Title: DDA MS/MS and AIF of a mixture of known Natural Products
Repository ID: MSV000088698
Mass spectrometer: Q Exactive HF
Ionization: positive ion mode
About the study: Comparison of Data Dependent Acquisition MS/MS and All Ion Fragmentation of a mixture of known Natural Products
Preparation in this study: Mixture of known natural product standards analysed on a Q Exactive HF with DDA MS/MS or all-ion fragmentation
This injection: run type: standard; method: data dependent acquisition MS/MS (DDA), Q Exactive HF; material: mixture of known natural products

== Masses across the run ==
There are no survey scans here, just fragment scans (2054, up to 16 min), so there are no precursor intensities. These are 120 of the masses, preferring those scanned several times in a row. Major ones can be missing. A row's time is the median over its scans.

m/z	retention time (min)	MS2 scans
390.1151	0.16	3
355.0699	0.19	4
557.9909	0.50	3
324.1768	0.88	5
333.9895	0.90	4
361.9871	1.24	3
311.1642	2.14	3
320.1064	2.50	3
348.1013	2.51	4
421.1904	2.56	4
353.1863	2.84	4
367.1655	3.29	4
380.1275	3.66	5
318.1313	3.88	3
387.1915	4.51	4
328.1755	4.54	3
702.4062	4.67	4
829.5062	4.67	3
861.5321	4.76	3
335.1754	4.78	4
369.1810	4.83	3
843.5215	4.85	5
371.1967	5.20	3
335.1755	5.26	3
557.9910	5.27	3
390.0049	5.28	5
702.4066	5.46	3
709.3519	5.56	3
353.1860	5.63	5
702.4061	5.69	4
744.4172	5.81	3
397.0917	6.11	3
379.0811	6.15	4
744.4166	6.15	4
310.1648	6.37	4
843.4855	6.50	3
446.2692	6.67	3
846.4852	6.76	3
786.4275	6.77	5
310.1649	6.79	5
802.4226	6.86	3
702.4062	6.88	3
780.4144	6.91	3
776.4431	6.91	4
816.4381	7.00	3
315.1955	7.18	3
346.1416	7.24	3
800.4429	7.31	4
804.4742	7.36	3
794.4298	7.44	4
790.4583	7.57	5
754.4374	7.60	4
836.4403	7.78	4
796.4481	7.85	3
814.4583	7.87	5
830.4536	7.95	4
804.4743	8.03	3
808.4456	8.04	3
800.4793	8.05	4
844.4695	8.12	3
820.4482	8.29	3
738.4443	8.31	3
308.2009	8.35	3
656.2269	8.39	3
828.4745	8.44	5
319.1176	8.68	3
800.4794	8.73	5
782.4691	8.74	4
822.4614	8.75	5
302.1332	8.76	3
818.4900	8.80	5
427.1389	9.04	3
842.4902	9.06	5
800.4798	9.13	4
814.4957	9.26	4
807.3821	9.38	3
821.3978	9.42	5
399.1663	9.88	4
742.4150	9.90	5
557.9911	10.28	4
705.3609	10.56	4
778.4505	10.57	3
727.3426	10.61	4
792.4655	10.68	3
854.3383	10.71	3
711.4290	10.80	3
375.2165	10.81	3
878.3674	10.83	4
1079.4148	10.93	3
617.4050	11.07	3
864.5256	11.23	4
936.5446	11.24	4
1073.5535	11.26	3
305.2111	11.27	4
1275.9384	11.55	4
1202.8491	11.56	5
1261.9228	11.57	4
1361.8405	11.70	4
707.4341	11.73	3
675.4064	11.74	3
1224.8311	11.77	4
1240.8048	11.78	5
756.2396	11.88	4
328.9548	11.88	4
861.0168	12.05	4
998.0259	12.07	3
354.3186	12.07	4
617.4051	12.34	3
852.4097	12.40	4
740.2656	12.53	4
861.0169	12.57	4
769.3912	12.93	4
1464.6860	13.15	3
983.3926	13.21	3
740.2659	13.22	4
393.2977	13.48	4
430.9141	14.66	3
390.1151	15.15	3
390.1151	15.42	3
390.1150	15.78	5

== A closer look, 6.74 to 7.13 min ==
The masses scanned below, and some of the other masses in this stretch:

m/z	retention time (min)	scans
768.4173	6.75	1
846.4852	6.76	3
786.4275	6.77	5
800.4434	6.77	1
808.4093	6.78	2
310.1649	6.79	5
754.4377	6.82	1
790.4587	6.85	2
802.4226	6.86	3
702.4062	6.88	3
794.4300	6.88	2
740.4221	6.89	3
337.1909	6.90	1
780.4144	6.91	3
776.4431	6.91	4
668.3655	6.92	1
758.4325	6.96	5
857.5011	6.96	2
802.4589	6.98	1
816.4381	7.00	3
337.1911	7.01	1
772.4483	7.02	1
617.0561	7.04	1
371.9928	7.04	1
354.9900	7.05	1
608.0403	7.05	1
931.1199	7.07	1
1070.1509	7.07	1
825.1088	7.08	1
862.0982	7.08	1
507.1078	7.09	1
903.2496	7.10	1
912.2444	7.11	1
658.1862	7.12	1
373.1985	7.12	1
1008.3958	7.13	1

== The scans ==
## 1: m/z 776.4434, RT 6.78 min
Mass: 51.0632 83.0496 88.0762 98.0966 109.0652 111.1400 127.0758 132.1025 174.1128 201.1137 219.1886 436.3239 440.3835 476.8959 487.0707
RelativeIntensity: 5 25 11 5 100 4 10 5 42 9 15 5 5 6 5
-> Ion C38H66NO15+, likely [M+H]+ of C38H65NO15; structure open.
Annotated peaks: 174.1128: C8H16NO3+; 132.1025: C6H14NO2+; 127.0758: C7H11O2+; 109.0652: C7H9O+; 98.0966: C6H12N+; 88.0762: C4H10NO+; 83.0496: C5H7O+

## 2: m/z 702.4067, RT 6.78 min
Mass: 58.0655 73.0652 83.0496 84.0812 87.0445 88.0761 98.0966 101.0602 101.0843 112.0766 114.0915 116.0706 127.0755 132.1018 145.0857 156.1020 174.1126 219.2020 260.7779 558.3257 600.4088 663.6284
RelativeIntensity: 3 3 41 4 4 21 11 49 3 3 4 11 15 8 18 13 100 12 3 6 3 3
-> Tentatively Turimycin, COC1C(O)CC(=O)OC(C)CC=CC=CC(O)C(C)CC(CC=O)C1OC1OC(C)C(OC2CC(C)(O)C(O)C(C)O2)C(N(C)C)C1O or a related isomer (C35H59NO13, [M+H]+). Likely class: Organooxygen compounds.
Annotated peaks: 174.1126: C8H16NO3+; 156.1020: C8H14NO2+; 145.0857: C7H13O3+; 132.1018: C6H14NO2+; 127.0755: C7H11O2+; 116.0706: C5H10NO2+; 114.0915: C6H12NO+; 101.0602: C5H9O2+; 98.0966: C6H12N+; 88.0761: C4H10NO+; 87.0445: C4H7O2+; 84.0812: C5H10N+; 83.0496: C5H7O+
Structure candidates for C35H59NO13 [M+H]+, most likely first: 45% Turimycin, COC1C(O)CC(=O)OC(C)CC=CC=CC(O)C(C)CC(CC=O)C1OC1OC(C)C(OC2CC(C)(O)C(O)C(C)O2)C(N(C)C)C1O; 55% not listed

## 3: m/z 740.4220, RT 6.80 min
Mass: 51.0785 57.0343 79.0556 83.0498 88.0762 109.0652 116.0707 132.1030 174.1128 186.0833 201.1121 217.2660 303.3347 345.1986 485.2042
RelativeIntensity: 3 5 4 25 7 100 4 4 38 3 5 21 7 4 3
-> Elutes with scan 1, and the two masses fit one molecule, C38H65NO15, as [M+H]+ there and [M+H-2H2O]+ here. So this ion is probably C38H62NO13+.
Annotated peaks: 201.1121: C10H17O4+; 174.1128: C8H16NO3+; 132.1030: C6H14NO2+; 116.0707: C5H10NO2+; 109.0652: C7H9O+; 88.0762: C4H10NO+; 83.0498: C5H7O+; 57.0343: C3H5O+
Structure candidates, most likely first: 12% CCC(=O)OC1C(C)OC(OC2C(C)OC(OC3C(CC=O)CC(C)=CC=CC=CCC(C)OC(=O)CC(O)C3OC)C(O)C2N(C)C)CC1(C)O as [M+H]+ (in silico); 4% Leucomycin A7, CCC(=O)OC1C(C)OC(OC2C(C)OC(OC3C(CC=O)CC(C)C(O)C=CC=CCC(C)OC(=O)CC(O)C3OC)C(O)C2N(C)C)CC1(C)O as [M+H-H2O]+; 84% not listed

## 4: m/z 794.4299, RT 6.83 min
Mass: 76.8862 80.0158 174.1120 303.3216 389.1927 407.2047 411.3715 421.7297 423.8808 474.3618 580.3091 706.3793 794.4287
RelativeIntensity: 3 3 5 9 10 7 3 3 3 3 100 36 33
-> Ion C39H65NNaO14+, likely [M+Na]+ of C39H65NO14; structure open. Likely class: Organooxygen compounds.
Annotated peaks: 794.4287: C39H65NNaO14+ precursor; 580.3091: C28H47NNaO10+; 407.2047: C20H32NaO7+; 174.1120: C8H16NO3+
Structure candidates for C39H65NO14 [M+Na]+, most likely first: 8% CCCC(=O)OC1(C)CC(OC2C(C)OC(OC3C(CC=O)CC(C)C(O)C=CC=CCC(C)OC(=O)CC(O)C3OC)C(O)C2N(C)C)OC(C)C1O; 7% Leucomycin A5, CCCC(=O)OC1C(C)OC(OC2C(C)OC(OC3C(CC=O)CC(C)C(O)C=CC=CCC(C)OC(=O)CC(O)C3OC)C(O)C2N(C)C)CC1(C)O; 85% not listed

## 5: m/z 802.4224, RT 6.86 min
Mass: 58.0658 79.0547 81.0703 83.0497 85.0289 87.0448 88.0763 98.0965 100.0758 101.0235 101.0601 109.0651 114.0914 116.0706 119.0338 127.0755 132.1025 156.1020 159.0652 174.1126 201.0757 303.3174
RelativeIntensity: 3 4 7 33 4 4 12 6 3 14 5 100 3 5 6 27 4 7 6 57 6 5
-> The ion is C39H64NO16+. Likely class: Carboxylic acids and derivatives.
Annotated peaks: 201.0757: C9H13O5+; 174.1126: C8H16NO3+; 159.0652: C7H11O4+; 156.1020: C8H14NO2+; 132.1025: C6H14NO2+; 127.0755: C7H11O2+; 119.0338: C4H7O4+; 116.0706: C5H10NO2+; 109.0651: C7H9O+; 101.0601: C5H9O2+; 101.0235: C4H5O3+; 98.0965: C6H12N+; 88.0763: C4H10NO+; 83.0497: C5H7O+; 81.0703: C6H9+; 79.0547: C6H7+

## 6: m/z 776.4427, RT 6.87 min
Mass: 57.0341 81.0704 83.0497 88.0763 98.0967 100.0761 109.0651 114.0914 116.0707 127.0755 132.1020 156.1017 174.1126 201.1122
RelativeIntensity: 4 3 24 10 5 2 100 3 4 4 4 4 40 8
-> The ion is C38H66NO15+.
Annotated peaks: 201.1122: C10H17O4+; 174.1126: C8H16NO3+; 132.1020: C6H14NO2+; 127.0755: C7H11O2+; 109.0651: C7H9O+; 98.0967: C6H12N+; 88.0763: C4H10NO+; 83.0497: C5H7O+; 57.0341: C3H5O+

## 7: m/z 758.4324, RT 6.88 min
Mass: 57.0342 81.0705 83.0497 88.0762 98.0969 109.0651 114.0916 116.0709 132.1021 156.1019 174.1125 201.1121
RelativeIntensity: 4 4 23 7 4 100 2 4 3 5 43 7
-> [M+H]+ of C38H63NO14; best candidate, uncertain: Leucomycin A7, CCC(=O)OC1C(C)OC(OC2C(C)OC(OC3C(CC=O)CC(C)C(O)C=CC=CCC(C)OC(=O)CC(O)C3OC)C(O)C2N(C)C)CC1(C)O.
Annotated peaks: 201.1121: C10H17O4+; 174.1125: C8H16NO3+; 156.1019: C8H14NO2+; 109.0651: C7H9O+; 98.0969: C6H12N+; 88.0762: C4H10NO+; 83.0497: C5H7O+
Structure candidates for C38H63NO14 [M+H]+, most likely first: 58% Leucomycin A7, CCC(=O)OC1C(C)OC(OC2C(C)OC(OC3C(CC=O)CC(C)C(O)C=CC=CCC(C)OC(=O)CC(O)C3OC)C(O)C2N(C)C)CC1(C)O; 42% not listed

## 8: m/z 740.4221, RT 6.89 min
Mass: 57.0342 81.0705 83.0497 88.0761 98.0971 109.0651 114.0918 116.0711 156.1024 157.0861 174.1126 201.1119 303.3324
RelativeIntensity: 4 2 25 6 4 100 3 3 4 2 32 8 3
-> Comes out with scan 1, and the two masses fit one molecule, C38H65NO15, as [M+H]+ there and [M+H-2H2O]+ here. That would make the ion C38H62NO13+.
Annotated peaks: 201.1119: C10H17O4+; 174.1126: C8H16NO3+; 156.1024: C8H14NO2+; 109.0651: C7H9O+; 98.0971: C6H12N+; 88.0761: C4H10NO+; 83.0497: C5H7O+; 57.0342: C3H5O+

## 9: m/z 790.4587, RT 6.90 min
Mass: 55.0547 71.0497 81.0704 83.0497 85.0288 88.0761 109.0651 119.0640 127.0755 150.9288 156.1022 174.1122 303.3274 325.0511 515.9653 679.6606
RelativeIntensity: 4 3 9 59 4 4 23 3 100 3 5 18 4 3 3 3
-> Ion formula probably C39H68NO15+.
Annotated peaks: 174.1122: C8H16NO3+; 156.1022: C8H14NO2+; 127.0755: C7H11O2+; 109.0651: C7H9O+; 83.0497: C5H7O+; 81.0704: C6H9+

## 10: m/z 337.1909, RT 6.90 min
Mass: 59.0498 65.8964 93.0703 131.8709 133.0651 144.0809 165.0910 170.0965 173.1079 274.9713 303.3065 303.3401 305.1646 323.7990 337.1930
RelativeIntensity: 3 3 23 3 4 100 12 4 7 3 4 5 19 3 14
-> Putatively Catharanthine (C21H24N2O2, [M+H]+): C(C)C1=CC2CN3CCc4c([nH]c5ccccc45)C(C(=O)OC)(C2)C13. Class: Alkaloids and derivatives / Ibogan-type alkaloids.
Annotated peaks: 337.1930: C21H25N2O2+ precursor; 173.1079: C11H13N2+ (loss of C10H12O2); 165.0910: C10H13O2+ (loss of C11H12N2); 144.0809: C10H10N+ (loss of C11H15NO2); 133.0651: C9H9O+; 93.0703: C7H9+

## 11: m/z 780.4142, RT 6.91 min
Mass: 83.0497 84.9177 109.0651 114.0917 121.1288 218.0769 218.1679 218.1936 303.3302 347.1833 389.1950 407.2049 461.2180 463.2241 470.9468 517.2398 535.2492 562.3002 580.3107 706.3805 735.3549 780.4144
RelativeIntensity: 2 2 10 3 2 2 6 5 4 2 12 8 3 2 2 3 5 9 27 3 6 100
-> [M+Na]+ of C38H63NO14; best candidate, uncertain: Leucomycin A7, CCC(=O)OC1C(C)OC(OC2C(C)OC(OC3C(CC=O)CC(C)C(O)C=CC=CCC(C)OC(=O)CC(O)C3OC)C(O)C2N(C)C)CC1(C)O.
Annotated peaks: 780.4144: C38H63NNaO14+ precursor; 706.3805: C37H56NO12+; 461.2180: C25H33O8+; 407.2049: C20H32NaO7+; 389.1950: C20H30NaO6+; 347.1833: C18H28NaO5+; 114.0917: C6H12NO+; 109.0651: C7H9O+; 83.0497: C5H7O+
Structure candidates for C38H63NO14 [M+Na]+, most likely first: 70% Leucomycin A7, CCC(=O)OC1C(C)OC(OC2C(C)OC(OC3C(CC=O)CC(C)C(O)C=CC=CCC(C)OC(=O)CC(O)C3OC)C(O)C2N(C)C)CC1(C)O; 30% not listed

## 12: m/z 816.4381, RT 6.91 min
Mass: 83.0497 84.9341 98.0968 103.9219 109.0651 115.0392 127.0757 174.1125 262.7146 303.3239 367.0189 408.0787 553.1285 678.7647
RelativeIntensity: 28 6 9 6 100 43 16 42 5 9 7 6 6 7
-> Ion C40H66NO16+, likely [M+H]+ of C40H65NO16; structure open.
Annotated peaks: 174.1125: C8H16NO3+; 127.0757: C7H11O2+; 115.0392: C5H7O3+; 109.0651: C7H9O+; 98.0968: C6H12N+; 83.0497: C5H7O+
Structure candidates for C40H65NO16 [M+H]+, most likely first: 7% COC1C(O)CC(=O)OC(C)CC=CC=CC(O)C(C)CC(CC=O)C1OC1OC(C)C(OC2CC(C)(O)C(OC(=O)CC(C)C(=O)O)C(C)O2)C(N(C)C)C1O (in silico); 5% Maridomycin V, CCC(=O)OC1CC(=O)OC(C)CC2OC2C=CC(O)C(C)CC(CC=O)C(OC2OC(C)C(OC3CC(C)(O)C(OC(C)=O)C(C)O3)C(N(C)C)C2O)C1OC; 5% Maridomycin IV, CCC(=O)OC1C(C)OC(OC2C(C)OC(OC3C(CC=O)CC(C)C(O)C=CC4OC4CC(C)OC(=O)CC(OC(C)=O)C3OC)C(O)C2N(C)C)CC1(C)O; 83% not listed

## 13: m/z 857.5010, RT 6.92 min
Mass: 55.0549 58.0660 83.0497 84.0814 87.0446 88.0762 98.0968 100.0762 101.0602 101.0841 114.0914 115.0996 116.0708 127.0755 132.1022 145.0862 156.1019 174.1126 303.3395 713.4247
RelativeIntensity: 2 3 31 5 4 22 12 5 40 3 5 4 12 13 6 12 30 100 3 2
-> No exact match. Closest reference: Spiramycin, COC1C(O)CC(=O)OC(C)CC=CC=CC(OC2CCC(N(C)C)C(C)O2)C(C)CC(CC=O)C1OC1OC(C)C(OC2CC(C)(O)C(O)C(C)O2)C(N(C)C)C1O ([M+H]+ 843.5213), shifted by +13.9793 (+O -H2). That gives C43H72N2O15 ([M+H]+). Suggests CH2 oxidized to a carbonyl. The link is tentative.
Annotated peaks: 174.1126: C8H16NO3+; 156.1019: C8H14NO2+; 145.0862: C7H13O3+; 132.1022: C6H14NO2+; 127.0755: C7H11O2+; 116.0708: C5H10NO2+; 114.0914: C6H12NO+; 101.0602: C5H9O2+; 100.0762: C5H10NO+; 98.0968: C6H12N+; 88.0762: C4H10NO+; 87.0446: C4H7O2+; 84.0814: C5H10N+; 83.0497: C5H7O+

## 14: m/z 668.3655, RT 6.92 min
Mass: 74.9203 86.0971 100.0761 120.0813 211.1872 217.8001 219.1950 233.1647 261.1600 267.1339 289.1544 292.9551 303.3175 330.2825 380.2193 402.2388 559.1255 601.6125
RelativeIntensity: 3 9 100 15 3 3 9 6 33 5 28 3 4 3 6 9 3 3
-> Ion C35H50N5O8+, likely [M+H]+ of C35H49N5O8; structure open.
Annotated peaks: 402.2388: C22H32N3O4+; 380.2193: C19H30N3O5+; 289.1544: C16H21N2O3+; 267.1339: C13H19N2O4+; 261.1600: C15H21N2O2+; 233.1647: C14H21N2O+; 219.1950: C12H27O3+; 120.0813: C8H10N+; 100.0761: C5H10NO+; 86.0971: C5H12N+

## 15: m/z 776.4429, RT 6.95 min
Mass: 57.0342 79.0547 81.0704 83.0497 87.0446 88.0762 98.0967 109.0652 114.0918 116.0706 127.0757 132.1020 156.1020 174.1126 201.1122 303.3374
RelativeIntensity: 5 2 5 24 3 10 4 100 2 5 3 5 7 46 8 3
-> The ion is C38H66NO15+.
Annotated peaks: 201.1122: C10H17O4+; 174.1126: C8H16NO3+; 156.1020: C8H14NO2+; 132.1020: C6H14NO2+; 116.0706: C5H10NO2+; 109.0652: C7H9O+; 98.0967: C6H12N+; 88.0762: C4H10NO+; 83.0497: C5H7O+; 81.0704: C6H9+; 57.0342: C3H5O+

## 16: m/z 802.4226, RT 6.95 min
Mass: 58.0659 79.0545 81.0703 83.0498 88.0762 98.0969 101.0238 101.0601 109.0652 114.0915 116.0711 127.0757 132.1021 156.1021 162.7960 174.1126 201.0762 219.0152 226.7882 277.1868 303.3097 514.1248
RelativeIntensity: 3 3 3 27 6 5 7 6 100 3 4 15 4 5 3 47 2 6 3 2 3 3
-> The ion is C39H64NO16+. Likely class: Carboxylic acids and derivatives.
Annotated peaks: 174.1126: C8H16NO3+; 156.1021: C8H14NO2+; 132.1021: C6H14NO2+; 127.0757: C7H11O2+; 116.0711: C5H10NO2+; 109.0652: C7H9O+; 101.0601: C5H9O2+; 101.0238: C4H5O3+; 98.0969: C6H12N+; 88.0762: C4H10NO+; 83.0498: C5H7O+

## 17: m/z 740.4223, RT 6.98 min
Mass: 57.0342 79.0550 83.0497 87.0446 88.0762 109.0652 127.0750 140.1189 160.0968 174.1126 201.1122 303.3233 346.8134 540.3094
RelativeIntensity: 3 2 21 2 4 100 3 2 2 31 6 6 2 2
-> This mass peaks at the same time as that of scan 1, and together they fit one molecule, C38H65NO15, as [M+H]+ there and [M+H-2H2O]+ here. So this ion is probably C38H62NO13+.
Annotated peaks: 201.1122: C10H17O4+; 174.1126: C8H16NO3+; 109.0652: C7H9O+; 88.0762: C4H10NO+; 83.0497: C5H7O+

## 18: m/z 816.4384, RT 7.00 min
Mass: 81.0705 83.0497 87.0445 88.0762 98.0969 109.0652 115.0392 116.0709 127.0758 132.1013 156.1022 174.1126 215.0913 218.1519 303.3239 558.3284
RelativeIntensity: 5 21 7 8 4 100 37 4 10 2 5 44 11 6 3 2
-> The ion is C40H66NO16+.
Annotated peaks: 215.0913: C10H15O5+; 174.1126: C8H16NO3+; 156.1022: C8H14NO2+; 127.0758: C7H11O2+; 115.0392: C5H7O3+; 109.0652: C7H9O+; 98.0969: C6H12N+; 88.0762: C4H10NO+; 87.0445: C4H7O2+; 83.0497: C5H7O+; 81.0705: C6H9+

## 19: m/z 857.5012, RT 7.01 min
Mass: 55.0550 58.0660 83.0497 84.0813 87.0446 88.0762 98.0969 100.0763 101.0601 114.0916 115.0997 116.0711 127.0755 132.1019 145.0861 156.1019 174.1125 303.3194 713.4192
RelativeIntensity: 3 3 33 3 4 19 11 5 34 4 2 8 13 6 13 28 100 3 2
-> The ion is C43H73N2O15+. Likely class: Organooxygen compounds.
Annotated peaks: 174.1125: C8H16NO3+; 156.1019: C8H14NO2+; 145.0861: C7H13O3+; 132.1019: C6H14NO2+; 127.0755: C7H11O2+; 116.0711: C5H10NO2+; 114.0916: C6H12NO+; 101.0601: C5H9O2+; 100.0763: C5H10NO+; 98.0969: C6H12N+; 88.0762: C4H10NO+; 87.0446: C4H7O2+; 83.0497: C5H7O+

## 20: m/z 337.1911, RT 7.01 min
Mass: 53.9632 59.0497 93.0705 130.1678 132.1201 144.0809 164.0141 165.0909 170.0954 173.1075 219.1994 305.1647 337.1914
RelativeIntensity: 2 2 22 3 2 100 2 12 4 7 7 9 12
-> The ion is C21H25N2O2+. Likely class: Ibogan-type alkaloids.
Annotated peaks: 337.1914: C21H25N2O2+ precursor; 305.1647: C20H21N2O+ (loss of CH4O); 173.1075: C11H13N2+ (loss of C10H12O2); 165.0909: C10H13O2+ (loss of C11H12N2); 144.0809: C10H10N+ (loss of C11H15NO2); 93.0705: C7H9+

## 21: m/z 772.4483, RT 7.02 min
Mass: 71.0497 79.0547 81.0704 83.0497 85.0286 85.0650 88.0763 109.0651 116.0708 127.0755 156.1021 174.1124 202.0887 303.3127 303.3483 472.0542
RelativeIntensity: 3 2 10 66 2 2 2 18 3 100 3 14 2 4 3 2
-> The ion is C39H66NO14+.
Annotated peaks: 174.1124: C8H16NO3+; 127.0755: C7H11O2+; 109.0651: C7H9O+; 83.0497: C5H7O+; 81.0704: C6H9+

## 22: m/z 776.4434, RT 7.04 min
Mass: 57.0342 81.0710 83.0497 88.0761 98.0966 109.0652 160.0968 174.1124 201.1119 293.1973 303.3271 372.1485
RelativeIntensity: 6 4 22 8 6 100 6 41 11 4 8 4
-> The ion is C38H66NO15+.
Annotated peaks: 201.1119: C10H17O4+; 174.1124: C8H16NO3+; 160.0968: C7H14NO3+; 109.0652: C7H9O+; 98.0966: C6H12N+; 88.0761: C4H10NO+; 83.0497: C5H7O+; 57.0342: C3H5O+

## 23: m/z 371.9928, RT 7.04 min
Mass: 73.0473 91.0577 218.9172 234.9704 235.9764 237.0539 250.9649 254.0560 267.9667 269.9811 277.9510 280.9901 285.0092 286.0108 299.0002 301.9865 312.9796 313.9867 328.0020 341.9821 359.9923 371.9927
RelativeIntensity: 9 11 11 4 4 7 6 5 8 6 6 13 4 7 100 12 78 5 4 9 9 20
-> Reads as metal adduct ion.

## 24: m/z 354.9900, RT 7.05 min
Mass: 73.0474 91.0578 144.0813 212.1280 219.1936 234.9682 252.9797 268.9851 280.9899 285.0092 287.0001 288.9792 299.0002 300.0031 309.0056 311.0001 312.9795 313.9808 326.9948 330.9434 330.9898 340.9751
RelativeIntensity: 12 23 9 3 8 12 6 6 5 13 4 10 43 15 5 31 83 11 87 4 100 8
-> Losses from the precursor: CO to 326.9948, C2H2O to 312.9795, CO2 to 311.0001. Small ions: 144.0813 C10H10N+. Ranked ion formulas (unconfirmed): C9H11N2O9S2+, score 0.22. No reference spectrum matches.

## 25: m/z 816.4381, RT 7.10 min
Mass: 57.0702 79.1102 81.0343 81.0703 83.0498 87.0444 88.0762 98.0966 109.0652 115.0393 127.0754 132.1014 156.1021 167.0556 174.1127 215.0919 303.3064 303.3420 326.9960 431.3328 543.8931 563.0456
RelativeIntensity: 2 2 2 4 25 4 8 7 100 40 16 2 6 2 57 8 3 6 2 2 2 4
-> Ion C40H66NO16+, likely [M+H]+ of C40H65NO16; structure open.
Annotated peaks: 215.0919: C10H15O5+; 174.1127: C8H16NO3+; 156.1021: C8H14NO2+; 127.0754: C7H11O2+; 115.0393: C5H7O3+; 109.0652: C7H9O+; 98.0966: C6H12N+; 88.0762: C4H10NO+; 87.0444: C4H7O2+; 83.0498: C5H7O+
Structure candidates for C40H65NO16 [M+H]+, most likely first: 7% COC1C(O)CC(=O)OC(C)CC=CC=CC(O)C(C)CC(CC=O)C1OC1OC(C)C(OC2CC(C)(O)C(OC(=O)CC(C)C(=O)O)C(C)O2)C(N(C)C)C1O (in silico); 5% Maridomycin V, CCC(=O)OC1CC(=O)OC(C)CC2OC2C=CC(O)C(C)CC(CC=O)C(OC2OC(C)C(OC3CC(C)(O)C(OC(C)=O)C(C)O3)C(N(C)C)C2O)C1OC; 5% Maridomycin IV, CCC(=O)OC1C(C)OC(OC2C(C)OC(OC3C(CC=O)CC(C)C(O)C=CC4OC4CC(C)OC(=O)CC(OC(C)=O)C3OC)C(O)C2N(C)C)CC1(C)O; 83% not listed

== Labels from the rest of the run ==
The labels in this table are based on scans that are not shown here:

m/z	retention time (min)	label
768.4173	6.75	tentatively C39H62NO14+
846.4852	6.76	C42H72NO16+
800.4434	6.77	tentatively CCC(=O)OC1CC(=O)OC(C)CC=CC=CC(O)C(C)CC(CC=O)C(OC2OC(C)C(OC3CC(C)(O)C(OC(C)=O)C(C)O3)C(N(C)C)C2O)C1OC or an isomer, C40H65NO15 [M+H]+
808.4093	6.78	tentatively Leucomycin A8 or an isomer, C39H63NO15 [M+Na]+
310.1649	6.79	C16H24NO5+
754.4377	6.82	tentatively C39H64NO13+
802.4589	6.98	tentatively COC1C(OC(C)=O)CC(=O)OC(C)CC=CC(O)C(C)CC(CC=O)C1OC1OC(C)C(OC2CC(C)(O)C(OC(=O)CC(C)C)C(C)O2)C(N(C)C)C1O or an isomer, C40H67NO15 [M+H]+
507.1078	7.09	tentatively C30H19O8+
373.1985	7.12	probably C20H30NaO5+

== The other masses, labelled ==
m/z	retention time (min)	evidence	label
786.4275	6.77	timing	probably [M+H]+ of the molecule that gives 808.4093 (tentatively Leucomycin A8 or an isomer)
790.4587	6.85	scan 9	tentatively C39H68NO15+
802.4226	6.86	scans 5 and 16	C39H64NO16+
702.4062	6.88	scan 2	tentatively Turimycin or an isomer, C35H59NO13 [M+H]+
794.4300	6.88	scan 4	probably C39H65NO14 [M+Na]+
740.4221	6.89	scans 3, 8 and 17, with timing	probably [M+H-2H2O]+ of the molecule that gives 776.4431 (C38H65NO15)
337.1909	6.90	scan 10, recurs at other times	putatively Catharanthine, C21H24N2O2 [M+H]+ (perhaps background, or a peak's tail)
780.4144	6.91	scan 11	tentatively Leucomycin A7, C38H63NO14 [M+Na]+
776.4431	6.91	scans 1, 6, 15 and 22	probably C38H65NO15 [M+H]+
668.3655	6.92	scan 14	probably C35H49N5O8 [M+H]+
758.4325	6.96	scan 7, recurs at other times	tentatively Leucomycin A7, C38H63NO14 [M+H]+ (perhaps background, or a peak's tail)
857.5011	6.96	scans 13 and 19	probably C43H72N2O15 [M+H]+
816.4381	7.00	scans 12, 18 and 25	probably C40H65NO16 [M+H]+
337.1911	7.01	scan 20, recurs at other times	C21H25N2O2+ (perhaps background, or a peak's tail)
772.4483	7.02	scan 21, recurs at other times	C39H66NO14+ (perhaps background, or a peak's tail)
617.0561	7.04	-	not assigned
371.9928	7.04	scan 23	probably a metal adduct ion
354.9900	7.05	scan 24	not assigned
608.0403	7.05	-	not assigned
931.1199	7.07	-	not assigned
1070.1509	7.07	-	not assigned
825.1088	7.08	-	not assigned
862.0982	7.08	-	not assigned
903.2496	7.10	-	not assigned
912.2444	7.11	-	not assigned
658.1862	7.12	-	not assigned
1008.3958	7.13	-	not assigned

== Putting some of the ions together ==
- At 6.78 min, 2 masses probably come from one molecule, tentatively Leucomycin A8 or an isomer (C39H63NO15): 808.4093 [M+Na]+ and 786.4275 [M+H]+.
- At 6.91 min, 2 masses probably come from one molecule, C38H65NO15: 776.4431 [M+H]+ and 740.4221 [M+H-2H2O]+.